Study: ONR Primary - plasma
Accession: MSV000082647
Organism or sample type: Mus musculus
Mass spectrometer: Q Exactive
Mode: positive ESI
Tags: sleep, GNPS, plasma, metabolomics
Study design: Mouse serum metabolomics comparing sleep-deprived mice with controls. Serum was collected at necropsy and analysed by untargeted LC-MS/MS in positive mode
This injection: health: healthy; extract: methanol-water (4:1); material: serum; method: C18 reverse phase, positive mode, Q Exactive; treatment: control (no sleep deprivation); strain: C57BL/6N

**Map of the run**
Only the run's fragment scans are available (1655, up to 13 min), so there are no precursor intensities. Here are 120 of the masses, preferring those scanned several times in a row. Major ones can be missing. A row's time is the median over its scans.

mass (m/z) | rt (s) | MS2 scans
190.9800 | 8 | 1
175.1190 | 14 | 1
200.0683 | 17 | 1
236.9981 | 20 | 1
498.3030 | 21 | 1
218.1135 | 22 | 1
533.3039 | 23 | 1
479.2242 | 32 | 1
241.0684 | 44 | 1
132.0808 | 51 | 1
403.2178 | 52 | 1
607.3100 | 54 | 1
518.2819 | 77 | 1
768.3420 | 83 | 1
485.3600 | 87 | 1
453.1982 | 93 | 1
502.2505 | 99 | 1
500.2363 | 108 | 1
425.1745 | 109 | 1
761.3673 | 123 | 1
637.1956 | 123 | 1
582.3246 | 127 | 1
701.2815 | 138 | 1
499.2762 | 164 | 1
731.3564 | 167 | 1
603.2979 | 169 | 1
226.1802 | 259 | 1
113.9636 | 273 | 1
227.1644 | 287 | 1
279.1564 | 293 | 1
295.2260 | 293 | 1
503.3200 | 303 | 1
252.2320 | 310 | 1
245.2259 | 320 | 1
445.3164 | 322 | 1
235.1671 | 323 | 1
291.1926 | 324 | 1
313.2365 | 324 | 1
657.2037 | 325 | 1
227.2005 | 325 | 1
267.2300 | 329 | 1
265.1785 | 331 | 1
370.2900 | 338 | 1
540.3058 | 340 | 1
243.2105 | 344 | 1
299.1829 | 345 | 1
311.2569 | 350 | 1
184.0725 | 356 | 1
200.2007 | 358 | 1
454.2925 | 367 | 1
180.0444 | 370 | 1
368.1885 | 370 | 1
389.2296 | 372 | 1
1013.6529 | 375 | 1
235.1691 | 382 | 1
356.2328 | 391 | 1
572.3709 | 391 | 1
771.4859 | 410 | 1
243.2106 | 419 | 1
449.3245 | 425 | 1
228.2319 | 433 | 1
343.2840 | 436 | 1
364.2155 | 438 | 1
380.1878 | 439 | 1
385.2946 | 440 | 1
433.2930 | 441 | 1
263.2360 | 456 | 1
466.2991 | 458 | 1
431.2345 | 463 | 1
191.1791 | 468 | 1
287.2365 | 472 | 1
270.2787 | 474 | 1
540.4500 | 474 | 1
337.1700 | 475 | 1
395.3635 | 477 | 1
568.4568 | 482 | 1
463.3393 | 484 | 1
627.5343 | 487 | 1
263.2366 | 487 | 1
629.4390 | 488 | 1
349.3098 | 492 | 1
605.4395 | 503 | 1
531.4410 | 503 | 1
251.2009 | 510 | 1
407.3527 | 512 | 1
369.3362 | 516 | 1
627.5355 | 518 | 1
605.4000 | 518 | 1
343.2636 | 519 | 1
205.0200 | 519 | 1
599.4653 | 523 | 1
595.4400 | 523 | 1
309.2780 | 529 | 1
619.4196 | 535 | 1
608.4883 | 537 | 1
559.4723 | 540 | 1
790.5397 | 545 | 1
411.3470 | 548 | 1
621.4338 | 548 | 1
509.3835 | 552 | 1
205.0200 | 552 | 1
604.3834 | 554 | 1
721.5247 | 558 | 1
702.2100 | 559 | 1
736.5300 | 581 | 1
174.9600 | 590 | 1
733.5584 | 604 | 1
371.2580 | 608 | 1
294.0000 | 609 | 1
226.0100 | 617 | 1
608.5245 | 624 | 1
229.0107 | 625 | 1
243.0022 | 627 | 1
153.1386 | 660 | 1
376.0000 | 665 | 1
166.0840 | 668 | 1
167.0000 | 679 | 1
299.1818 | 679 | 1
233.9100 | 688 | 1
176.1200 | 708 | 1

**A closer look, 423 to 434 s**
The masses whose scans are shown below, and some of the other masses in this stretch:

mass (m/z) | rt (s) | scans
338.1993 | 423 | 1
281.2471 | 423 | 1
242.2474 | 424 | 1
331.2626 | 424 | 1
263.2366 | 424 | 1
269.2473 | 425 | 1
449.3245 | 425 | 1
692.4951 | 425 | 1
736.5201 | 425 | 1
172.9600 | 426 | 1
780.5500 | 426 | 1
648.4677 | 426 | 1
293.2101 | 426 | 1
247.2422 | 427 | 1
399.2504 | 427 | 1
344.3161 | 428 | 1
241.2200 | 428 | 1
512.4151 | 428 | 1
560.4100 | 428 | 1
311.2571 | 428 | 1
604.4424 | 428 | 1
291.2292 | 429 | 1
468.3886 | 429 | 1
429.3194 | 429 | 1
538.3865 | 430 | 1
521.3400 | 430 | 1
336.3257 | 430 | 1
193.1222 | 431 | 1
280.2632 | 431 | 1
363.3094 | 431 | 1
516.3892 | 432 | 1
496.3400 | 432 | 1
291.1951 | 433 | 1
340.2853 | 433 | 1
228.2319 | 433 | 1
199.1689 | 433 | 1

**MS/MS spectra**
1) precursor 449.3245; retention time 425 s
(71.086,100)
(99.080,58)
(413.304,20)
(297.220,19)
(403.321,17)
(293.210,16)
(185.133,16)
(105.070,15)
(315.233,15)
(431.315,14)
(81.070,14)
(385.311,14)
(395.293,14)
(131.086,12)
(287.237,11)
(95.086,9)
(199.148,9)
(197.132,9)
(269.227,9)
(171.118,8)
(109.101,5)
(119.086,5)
The ion is best explained as C27H45O5+.
Assigned peaks: m/z 431.315 C27H43O4+ loss of H2O | m/z 413.304 C27H41O3+ loss of 2 H2O | m/z 403.321 C26H43O3+ loss of CH2O2 | m/z 395.293 C27H39O2+ loss of 3 H2O | m/z 385.311 C26H41O2+ loss of CH2O2 + H2O | m/z 315.233 C21H31O2+ loss of C6H14O3 | m/z 287.237 C20H31O+ loss of C7H14O4 | m/z 269.227 C20H29+ loss of C7H16O5 | m/z 199.148 C15H19+ | m/z 197.132 C15H17+ | m/z 185.133 C14H17+ | m/z 171.118 C13H15+ | m/z 131.086 C10H11+ | m/z 119.086 C9H11+ | m/z 109.101 C8H13+ | m/z 105.070 C8H9+ | m/z 99.080 C6H11O+ | m/z 95.086 C7H11+ | m/z 81.070 C6H9+ | m/z 71.086 C5H11+

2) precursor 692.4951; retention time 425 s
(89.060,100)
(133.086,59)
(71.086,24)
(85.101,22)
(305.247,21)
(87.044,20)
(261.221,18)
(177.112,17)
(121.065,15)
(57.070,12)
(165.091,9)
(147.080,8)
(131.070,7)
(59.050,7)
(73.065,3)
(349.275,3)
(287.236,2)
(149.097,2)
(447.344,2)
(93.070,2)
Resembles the [M+NH4]+ spectrum of Nonoxynol-9 (CCCCCCCCCc1ccc(OCCOCCOCCOCCOCCOCCOCCOCCOCCO)cc1, m/z 634.4525); the precursor differs by +C3H6O. 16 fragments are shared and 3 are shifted. That gives C36H66O11 ([M+NH4]+). The link is tentative.
Assigned peaks: m/z 349.275 C22H37O3+ | m/z 305.247 C20H33O2+ | m/z 177.112 C8H17O4+ | m/z 165.091 C10H13O2+ | m/z 149.097 C10H13O+ | m/z 147.080 C10H11O+ | m/z 133.086 C6H13O3+ | m/z 131.070 C6H11O3+ | m/z 121.065 C8H9O+ | m/z 93.070 C7H9+ | m/z 89.060 C4H9O2+ | m/z 87.044 C4H7O2+ | m/z 85.101 C6H13+ | m/z 71.086 C5H11+ | m/z 57.070 C4H9+

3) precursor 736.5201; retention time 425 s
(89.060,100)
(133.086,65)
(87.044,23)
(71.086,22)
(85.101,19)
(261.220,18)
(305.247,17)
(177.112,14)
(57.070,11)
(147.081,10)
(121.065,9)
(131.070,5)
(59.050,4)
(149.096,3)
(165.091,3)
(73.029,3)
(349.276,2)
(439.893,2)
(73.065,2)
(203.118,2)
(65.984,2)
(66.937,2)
C38H74NO12+; most likely C38H70O12 as [M+NH4]+. No structure assigned.
Chance of each structure for C38H70O12 [M+NH4]+: CCCCCCCCCCc1ccc(OCCOCCOCCOCCOCCOCCOCCOCCOCCOCCOCCO)cc1 (in silico) (12%) | not listed (88%)
Assigned peaks: m/z 305.247 C20H33O2+ | m/z 261.220 C18H29O+ | m/z 177.112 C8H17O4+ | m/z 147.081 C10H11O+ | m/z 133.086 C6H13O3+ | m/z 131.070 C6H11O3+ | m/z 121.065 C8H9O+ | m/z 89.060 C4H9O2+ | m/z 87.044 C4H7O2+ | m/z 85.101 C6H13+ | m/z 71.086 C5H11+ | m/z 59.050 C3H7O+ | m/z 57.070 C4H9+

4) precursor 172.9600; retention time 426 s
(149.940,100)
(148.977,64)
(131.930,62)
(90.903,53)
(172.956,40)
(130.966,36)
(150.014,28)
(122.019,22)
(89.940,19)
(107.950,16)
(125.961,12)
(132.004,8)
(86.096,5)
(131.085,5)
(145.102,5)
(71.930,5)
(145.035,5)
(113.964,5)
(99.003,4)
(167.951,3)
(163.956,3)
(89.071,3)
Likely inorganic or metal-containing ion.

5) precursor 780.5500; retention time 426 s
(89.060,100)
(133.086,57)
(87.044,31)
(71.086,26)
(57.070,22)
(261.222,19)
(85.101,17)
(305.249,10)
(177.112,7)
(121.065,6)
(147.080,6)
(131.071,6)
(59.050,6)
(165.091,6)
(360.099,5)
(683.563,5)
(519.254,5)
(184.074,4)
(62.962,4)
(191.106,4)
C40H78NO13+; most likely C40H74O13 as [M+NH4]+. No structure assigned.
Chance of each structure for C40H74O13 [M+NH4]+: CCCCCCCCCCc1ccc(OCCOCCOCCOCCOCCOCCOCCOCCOCCOCCOCCOCCO)cc1 (in silico) (13%) | not listed (87%)
Assigned peaks: m/z 305.249 C20H33O2+ | m/z 261.222 C18H29O+ | m/z 177.112 C8H17O4+ | m/z 165.091 C10H13O2+ | m/z 147.080 C10H11O+ | m/z 133.086 C6H13O3+ | m/z 131.071 C6H11O3+ | m/z 121.065 C8H9O+ | m/z 89.060 C4H9O2+ | m/z 87.044 C4H7O2+ | m/z 85.101 C6H13+ | m/z 71.086 C5H11+ | m/z 59.050 C3H7O+ | m/z 57.070 C4H9+

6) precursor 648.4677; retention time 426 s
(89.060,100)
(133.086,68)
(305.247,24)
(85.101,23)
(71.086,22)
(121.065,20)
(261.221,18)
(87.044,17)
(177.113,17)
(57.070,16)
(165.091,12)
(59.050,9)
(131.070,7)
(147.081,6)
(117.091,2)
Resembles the [M+NH4]+ spectrum of Nonoxynol-9 (CCCCCCCCCc1ccc(OCCOCCOCCOCCOCCOCCOCCOCCOCCO)cc1, m/z 634.4525); the precursor differs by +CH2. (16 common, 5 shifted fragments) So [M+NH4]+ of C34H62O10. Suggests one more CH2 (methylated form or homolog). The scaffold is a hypothesis.
Assigned peaks: m/z 305.247 C20H33O2+ | m/z 261.221 C18H29O+ | m/z 165.091 C10H13O2+ | m/z 147.081 C10H11O+ | m/z 131.070 C6H11O3+ | m/z 121.065 C8H9O+ | m/z 87.044 C4H7O2+ | m/z 85.101 C6H13+ | m/z 71.086 C5H11+ | m/z 57.070 C4H9+

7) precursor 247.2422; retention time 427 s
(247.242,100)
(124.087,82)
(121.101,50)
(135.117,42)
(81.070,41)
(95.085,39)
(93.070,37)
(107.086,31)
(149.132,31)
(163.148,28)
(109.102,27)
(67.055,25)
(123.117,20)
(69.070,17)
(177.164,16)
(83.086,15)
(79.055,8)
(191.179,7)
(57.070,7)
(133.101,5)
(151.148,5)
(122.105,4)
Ion formula C18H31+; adduct and structure open.
Assigned peaks: m/z 247.242 C18H31+ precursor | m/z 191.179 C14H23+ loss of C4H8 | m/z 177.164 C13H21+ loss of C5H10 | m/z 163.148 C12H19+ loss of C6H12 | m/z 151.148 C11H19+ loss of C7H12 | m/z 149.132 C11H17+ loss of C7H14 | m/z 135.117 C10H15+ loss of C8H16 | m/z 133.101 C10H13+ loss of C8H18 | m/z 123.117 C9H15+ loss of C9H16 | m/z 121.101 C9H13+ loss of C9H18 | m/z 109.102 C8H13+ loss of C10H18 | m/z 107.086 C8H11+ loss of C10H20 | m/z 95.085 C7H11+ loss of C11H20 | m/z 93.070 C7H9+ loss of C11H22 | m/z 83.086 C6H11+ loss of C12H20 | m/z 81.070 C6H9+ loss of C12H22 | m/z 79.055 C6H7+ loss of C12H24 | m/z 69.070 C5H9+ loss of C13H22 | m/z 67.055 C5H7+ loss of C13H24 | m/z 57.070 C4H9+ loss of C14H22

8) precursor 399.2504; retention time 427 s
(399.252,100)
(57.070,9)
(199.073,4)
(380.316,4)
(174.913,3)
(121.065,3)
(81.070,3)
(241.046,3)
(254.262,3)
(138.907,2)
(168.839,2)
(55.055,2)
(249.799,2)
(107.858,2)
[M+H]+ of C18H39O7P; best candidate, uncertain: Tri(butoxyethyl)phosphate, CCCCOCCOP(=O)(OCCOCCCC)OCCOCCCC.
Chance of each structure for C18H39O7P [M+H]+: Tri(butoxyethyl)phosphate, CCCCOCCOP(=O)(OCCOCCCC)OCCOCCCC (64%) | tris[2-(2-methylpropoxy)ethyl] phosphate, CC(C)COCCOP(=O)(OCCOCC(C)C)OCCOCC(C)C (4%) | not listed (32%)
Assigned peaks: m/z 399.252 C18H40O7P+ precursor | m/z 199.073 C6H16O5P+ | m/z 121.065 C8H9O+ | m/z 81.070 C6H9+ | m/z 57.070 C4H9+ | m/z 55.055 C4H7+

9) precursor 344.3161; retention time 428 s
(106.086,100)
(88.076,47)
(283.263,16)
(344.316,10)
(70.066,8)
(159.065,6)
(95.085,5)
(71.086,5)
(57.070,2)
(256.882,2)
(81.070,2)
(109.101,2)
Likely N,N-bis(2-hydroxyethyl)hexadecanamide, CCCCCCCCCCCCCCCC(=O)N(CCO)CCO or a close isomer (C20H41NO3, [M+H]+).
Assigned peaks: m/z 344.316 C20H42NO3+ precursor | m/z 283.263 C18H35O2+ loss of C2H7NO | m/z 106.086 C4H12NO2+ | m/z 95.085 C7H11+ | m/z 88.076 C4H10NO+ | m/z 71.086 C5H11+ | m/z 70.066 C4H8N+

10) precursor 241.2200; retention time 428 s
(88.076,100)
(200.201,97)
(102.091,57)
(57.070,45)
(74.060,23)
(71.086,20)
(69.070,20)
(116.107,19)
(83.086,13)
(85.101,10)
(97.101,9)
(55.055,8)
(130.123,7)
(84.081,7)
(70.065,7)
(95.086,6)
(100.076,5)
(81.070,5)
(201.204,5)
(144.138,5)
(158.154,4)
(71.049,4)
No confident formula. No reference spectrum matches.

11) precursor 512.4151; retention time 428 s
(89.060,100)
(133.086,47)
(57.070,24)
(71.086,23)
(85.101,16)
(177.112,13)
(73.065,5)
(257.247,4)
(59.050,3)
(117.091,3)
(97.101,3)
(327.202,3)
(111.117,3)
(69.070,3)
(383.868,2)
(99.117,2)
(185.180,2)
Tentatively Dodecylheptaglycol, CCCCCCCCCCCCOCCOCCOCCOCCOCCOCCOCCO or a related isomer (C26H54O8, [M+NH4]+). Likely class: Organooxygen compounds.
Assigned peaks: m/z 257.247 C16H33O2+ | m/z 177.112 C8H17O4+ | m/z 133.086 C6H13O3+ | m/z 89.060 C4H9O2+ | m/z 85.101 C6H13+ | m/z 73.065 C4H9O+ | m/z 71.086 C5H11+ | m/z 57.070 C4H9+

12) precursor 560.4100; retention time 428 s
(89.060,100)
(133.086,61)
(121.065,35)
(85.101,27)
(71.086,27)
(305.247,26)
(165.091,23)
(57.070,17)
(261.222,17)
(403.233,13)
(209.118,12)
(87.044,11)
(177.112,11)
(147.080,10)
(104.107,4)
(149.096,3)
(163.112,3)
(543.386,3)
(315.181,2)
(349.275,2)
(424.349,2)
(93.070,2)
Fragments with one fitting formula: 165.091 C10H13O2+, 133.086 C6H13O3+, 121.065 C8H9O+, 89.060 C4H9O2+, 87.044 C4H7O2+, 85.101 C6H13+, 71.086 C5H11+, 57.070 C4H9+. No confident formula. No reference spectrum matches.

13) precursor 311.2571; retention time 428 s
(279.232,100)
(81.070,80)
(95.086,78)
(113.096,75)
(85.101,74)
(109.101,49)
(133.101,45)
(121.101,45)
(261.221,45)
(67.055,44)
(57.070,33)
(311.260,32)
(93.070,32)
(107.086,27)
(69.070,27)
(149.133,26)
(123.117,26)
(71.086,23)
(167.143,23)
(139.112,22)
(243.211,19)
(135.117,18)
A weak lead: FA 18:2;O methyl ester, C19H34O3, [M+H]+.
Assigned peaks: m/z 311.260 C19H35O3+ precursor | m/z 279.232 C18H31O2+ loss of CH4O | m/z 261.221 C18H29O+ | m/z 243.211 C18H27+ | m/z 167.143 C11H19O+ loss of C8H16O2 | m/z 149.133 C11H17+ loss of C8H18O3 | m/z 139.112 C9H15O+ loss of C10H20O2 | m/z 135.117 C10H15+ loss of C9H20O3 | m/z 133.101 C10H13+ | m/z 123.117 C9H15+ loss of C10H20O3 | m/z 121.101 C9H13+ loss of C10H22O3 | m/z 113.096 C7H13O+ loss of C12H22O2 | m/z 109.101 C8H13+ | m/z 107.086 C8H11+ | m/z 95.086 C7H11+ | m/z 93.070 C7H9+ | m/z 85.101 C6H13+ | m/z 81.070 C6H9+ | m/z 71.086 C5H11+ | m/z 69.070 C5H9+ | m/z 67.055 C5H7+ | m/z 57.070 C4H9+

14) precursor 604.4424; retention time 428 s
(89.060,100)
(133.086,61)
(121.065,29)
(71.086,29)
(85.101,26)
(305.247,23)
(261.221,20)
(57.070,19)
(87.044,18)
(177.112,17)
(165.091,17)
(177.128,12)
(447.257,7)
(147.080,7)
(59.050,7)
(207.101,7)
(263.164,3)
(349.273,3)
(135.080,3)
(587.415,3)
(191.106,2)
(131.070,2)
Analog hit: Nonoxynol-9 | CCCCCCCCCc1ccc(OCCOCCOCCOCCOCCOCCOCCOCCOCCO)cc1 | [M+NH4]+ | delta -30.0106 | -CH2O. 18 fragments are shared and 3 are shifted. Likely C32H58O9, observed as [M+NH4]+. The link is tentative.
Assigned peaks: m/z 587.415 C32H59O9+ loss of NH3 | m/z 305.247 C20H33O2+ | m/z 261.221 C18H29O+ | m/z 191.106 C12H15O2+ | m/z 165.091 C10H13O2+ | m/z 147.080 C10H11O+ | m/z 135.080 C9H11O+ | m/z 131.070 C6H11O3+ | m/z 121.065 C8H9O+ | m/z 87.044 C4H7O2+ | m/z 85.101 C6H13+ | m/z 71.086 C5H11+ | m/z 59.050 C3H7O+ | m/z 57.070 C4H9+

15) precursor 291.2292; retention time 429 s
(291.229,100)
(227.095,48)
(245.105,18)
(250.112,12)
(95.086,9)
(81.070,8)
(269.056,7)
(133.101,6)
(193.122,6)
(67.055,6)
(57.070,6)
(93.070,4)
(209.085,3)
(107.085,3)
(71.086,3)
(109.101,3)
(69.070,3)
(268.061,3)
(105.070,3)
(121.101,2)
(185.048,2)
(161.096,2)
Tentative composition C17H32NaO2+.

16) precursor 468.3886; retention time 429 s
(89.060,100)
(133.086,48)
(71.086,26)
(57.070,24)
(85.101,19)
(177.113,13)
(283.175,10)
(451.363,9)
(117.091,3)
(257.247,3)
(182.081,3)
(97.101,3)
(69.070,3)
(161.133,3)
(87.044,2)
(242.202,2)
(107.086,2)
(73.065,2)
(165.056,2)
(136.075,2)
Tentatively Hexaethylene glycol monododecyl ether, CCCCCCCCCCCCOCCOCCOCCOCCOCCOCCO or a related isomer (C24H50O7, [M+NH4]+). Likely class: Organooxygen compounds.
Assigned peaks: m/z 451.363 C24H51O7+ loss of NH3 | m/z 283.175 C12H27O7+ loss of C12H27N | m/z 85.101 C6H13+ | m/z 71.086 C5H11+ | m/z 57.070 C4H9+

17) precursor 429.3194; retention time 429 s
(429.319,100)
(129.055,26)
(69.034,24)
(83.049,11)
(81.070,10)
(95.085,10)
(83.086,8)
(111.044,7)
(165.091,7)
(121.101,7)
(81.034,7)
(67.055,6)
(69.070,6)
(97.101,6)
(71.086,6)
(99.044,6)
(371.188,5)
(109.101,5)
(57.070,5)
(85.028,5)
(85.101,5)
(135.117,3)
Tentatively Sorbitan monooleate, CCCCCCCCC=CCCCCCCCC(=O)OCC(O)C1OCC(O)C1O or a related isomer (C24H44O6, [M+H]+).
Chance of each structure for C24H44O6 [M+H]+: Sorbitan monooleate, CCCCCCCCC=CCCCCCCCC(=O)OCC(O)C1OCC(O)C1O (49%) | CCCCCCCCC=CCCCCCCCC(=O)OC(CO)C1OCC(O)C1O (5%) | not listed (46%)
Assigned peaks: m/z 429.319 C24H45O6+ precursor | m/z 165.091 C10H13O2+ | m/z 135.117 C10H15+ | m/z 129.055 C6H9O3+ | m/z 121.101 C9H13+ | m/z 111.044 C6H7O2+ | m/z 109.101 C8H13+ | m/z 99.044 C5H7O2+ | m/z 97.101 C7H13+ | m/z 95.085 C7H11+ | m/z 85.101 C6H13+ | m/z 85.028 C4H5O2+ | m/z 83.086 C6H11+ | m/z 83.049 C5H7O+ | m/z 81.070 C6H9+ | m/z 81.034 C5H5O+ | m/z 71.086 C5H11+ | m/z 69.070 C5H9+ | m/z 69.034 C4H5O+ | m/z 67.055 C5H7+ | m/z 57.070 C4H9+

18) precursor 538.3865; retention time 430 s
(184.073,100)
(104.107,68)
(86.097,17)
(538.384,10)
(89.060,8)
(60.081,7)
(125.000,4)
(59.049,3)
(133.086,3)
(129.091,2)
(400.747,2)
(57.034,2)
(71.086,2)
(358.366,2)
LPC 19:0, C27H56NO7P, [M+H]+; lysophosphatidylcholine by its class-specific fragments.
Assigned peaks: m/z 538.384 C27H57NO7P+ precursor | m/z 184.073 C5H15NO4P+ | m/z 104.107 C5H14NO+ | m/z 86.097 C5H12N+ | m/z 60.081 C3H10N+

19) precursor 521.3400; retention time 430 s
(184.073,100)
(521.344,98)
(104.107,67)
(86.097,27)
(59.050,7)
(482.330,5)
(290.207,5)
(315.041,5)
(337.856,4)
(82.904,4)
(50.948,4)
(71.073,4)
Fragments with one fitting formula: 104.107 C5H14NO+, 86.097 C5H12N+, 59.050 C3H7O+. Formula candidates: C29H49N2O4S+ 0.21. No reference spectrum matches.

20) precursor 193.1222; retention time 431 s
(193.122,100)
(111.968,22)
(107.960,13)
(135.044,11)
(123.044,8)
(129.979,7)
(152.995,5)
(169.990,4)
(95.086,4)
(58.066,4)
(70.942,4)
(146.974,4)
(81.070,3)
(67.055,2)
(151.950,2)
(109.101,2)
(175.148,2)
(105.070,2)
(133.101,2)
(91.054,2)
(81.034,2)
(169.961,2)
Tentative composition C12H17O2+. May be an in-source fragment.

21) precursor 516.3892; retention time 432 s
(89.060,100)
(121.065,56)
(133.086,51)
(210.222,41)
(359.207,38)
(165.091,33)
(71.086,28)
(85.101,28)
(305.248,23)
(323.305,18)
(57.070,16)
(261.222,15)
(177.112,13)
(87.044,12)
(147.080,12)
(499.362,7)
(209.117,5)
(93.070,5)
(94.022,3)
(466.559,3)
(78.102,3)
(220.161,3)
Ion formula C28H54NO7+; adduct and structure open.
Assigned peaks: m/z 499.362 C28H51O7+ loss of NH3 | m/z 359.207 C18H31O7+ loss of C10H23N | m/z 261.222 C18H29O+ | m/z 210.222 C14H28N+ | m/z 209.117 C12H17O3+ | m/z 165.091 C10H13O2+ | m/z 147.080 C10H11O+ | m/z 121.065 C8H9O+ | m/z 93.070 C7H9+ | m/z 87.044 C4H7O2+ | m/z 85.101 C6H13+ | m/z 71.086 C5H11+ | m/z 57.070 C4H9+

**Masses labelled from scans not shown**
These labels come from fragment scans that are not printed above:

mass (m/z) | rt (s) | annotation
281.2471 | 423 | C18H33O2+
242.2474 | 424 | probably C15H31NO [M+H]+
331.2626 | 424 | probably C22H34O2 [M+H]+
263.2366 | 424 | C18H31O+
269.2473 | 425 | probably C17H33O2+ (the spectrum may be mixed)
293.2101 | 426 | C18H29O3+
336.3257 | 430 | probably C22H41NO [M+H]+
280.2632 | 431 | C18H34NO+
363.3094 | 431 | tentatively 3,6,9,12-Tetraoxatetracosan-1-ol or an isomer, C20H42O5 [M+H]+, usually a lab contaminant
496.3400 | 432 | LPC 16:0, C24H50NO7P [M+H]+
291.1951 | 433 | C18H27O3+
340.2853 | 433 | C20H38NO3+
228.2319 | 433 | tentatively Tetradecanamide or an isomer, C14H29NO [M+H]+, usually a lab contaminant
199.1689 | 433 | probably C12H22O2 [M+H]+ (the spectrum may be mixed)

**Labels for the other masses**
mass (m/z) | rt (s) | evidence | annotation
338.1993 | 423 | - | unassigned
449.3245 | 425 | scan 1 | C27H45O5+
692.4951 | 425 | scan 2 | probably C36H66O11 [M+NH4]+
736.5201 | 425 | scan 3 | probably C38H70O12 [M+NH4]+
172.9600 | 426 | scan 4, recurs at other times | probably an inorganic or metal-containing ion (perhaps background, or a peak's tail)
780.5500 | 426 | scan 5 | probably C40H74O13 [M+NH4]+
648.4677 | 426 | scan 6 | probably C34H62O10 [M+NH4]+
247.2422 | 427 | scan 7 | C18H31+
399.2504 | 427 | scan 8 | tentatively Tri(butoxyethyl)phosphate, C18H39O7P [M+H]+, usually a lab contaminant
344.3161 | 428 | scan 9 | likely N,N-bis(2-hydroxyethyl)hexadecanamide or an isomer, C20H41NO3 [M+H]+, usually a lab contaminant
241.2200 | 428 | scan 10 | unassigned
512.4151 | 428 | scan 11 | tentatively Dodecylheptaglycol or an isomer, C26H54O8 [M+NH4]+, usually a lab contaminant
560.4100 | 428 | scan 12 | unassigned
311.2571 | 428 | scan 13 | tentatively FA 18:2;O methyl ester, C19H34O3 [M+H]+
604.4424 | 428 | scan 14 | probably C32H58O9 [M+NH4]+
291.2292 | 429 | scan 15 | tentatively C17H32NaO2+
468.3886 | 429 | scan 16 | tentatively Hexaethylene glycol monododecyl ether or an isomer, C24H50O7 [M+NH4]+, usually a lab contaminant
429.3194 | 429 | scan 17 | tentatively Sorbitan monooleate or an isomer, C24H44O6 [M+H]+, usually a lab contaminant
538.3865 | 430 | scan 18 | LPC 19:0, C27H56NO7P [M+H]+
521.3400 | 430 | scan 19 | unassigned
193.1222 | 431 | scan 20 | tentatively C12H17O2+
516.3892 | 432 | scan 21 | C28H54NO7+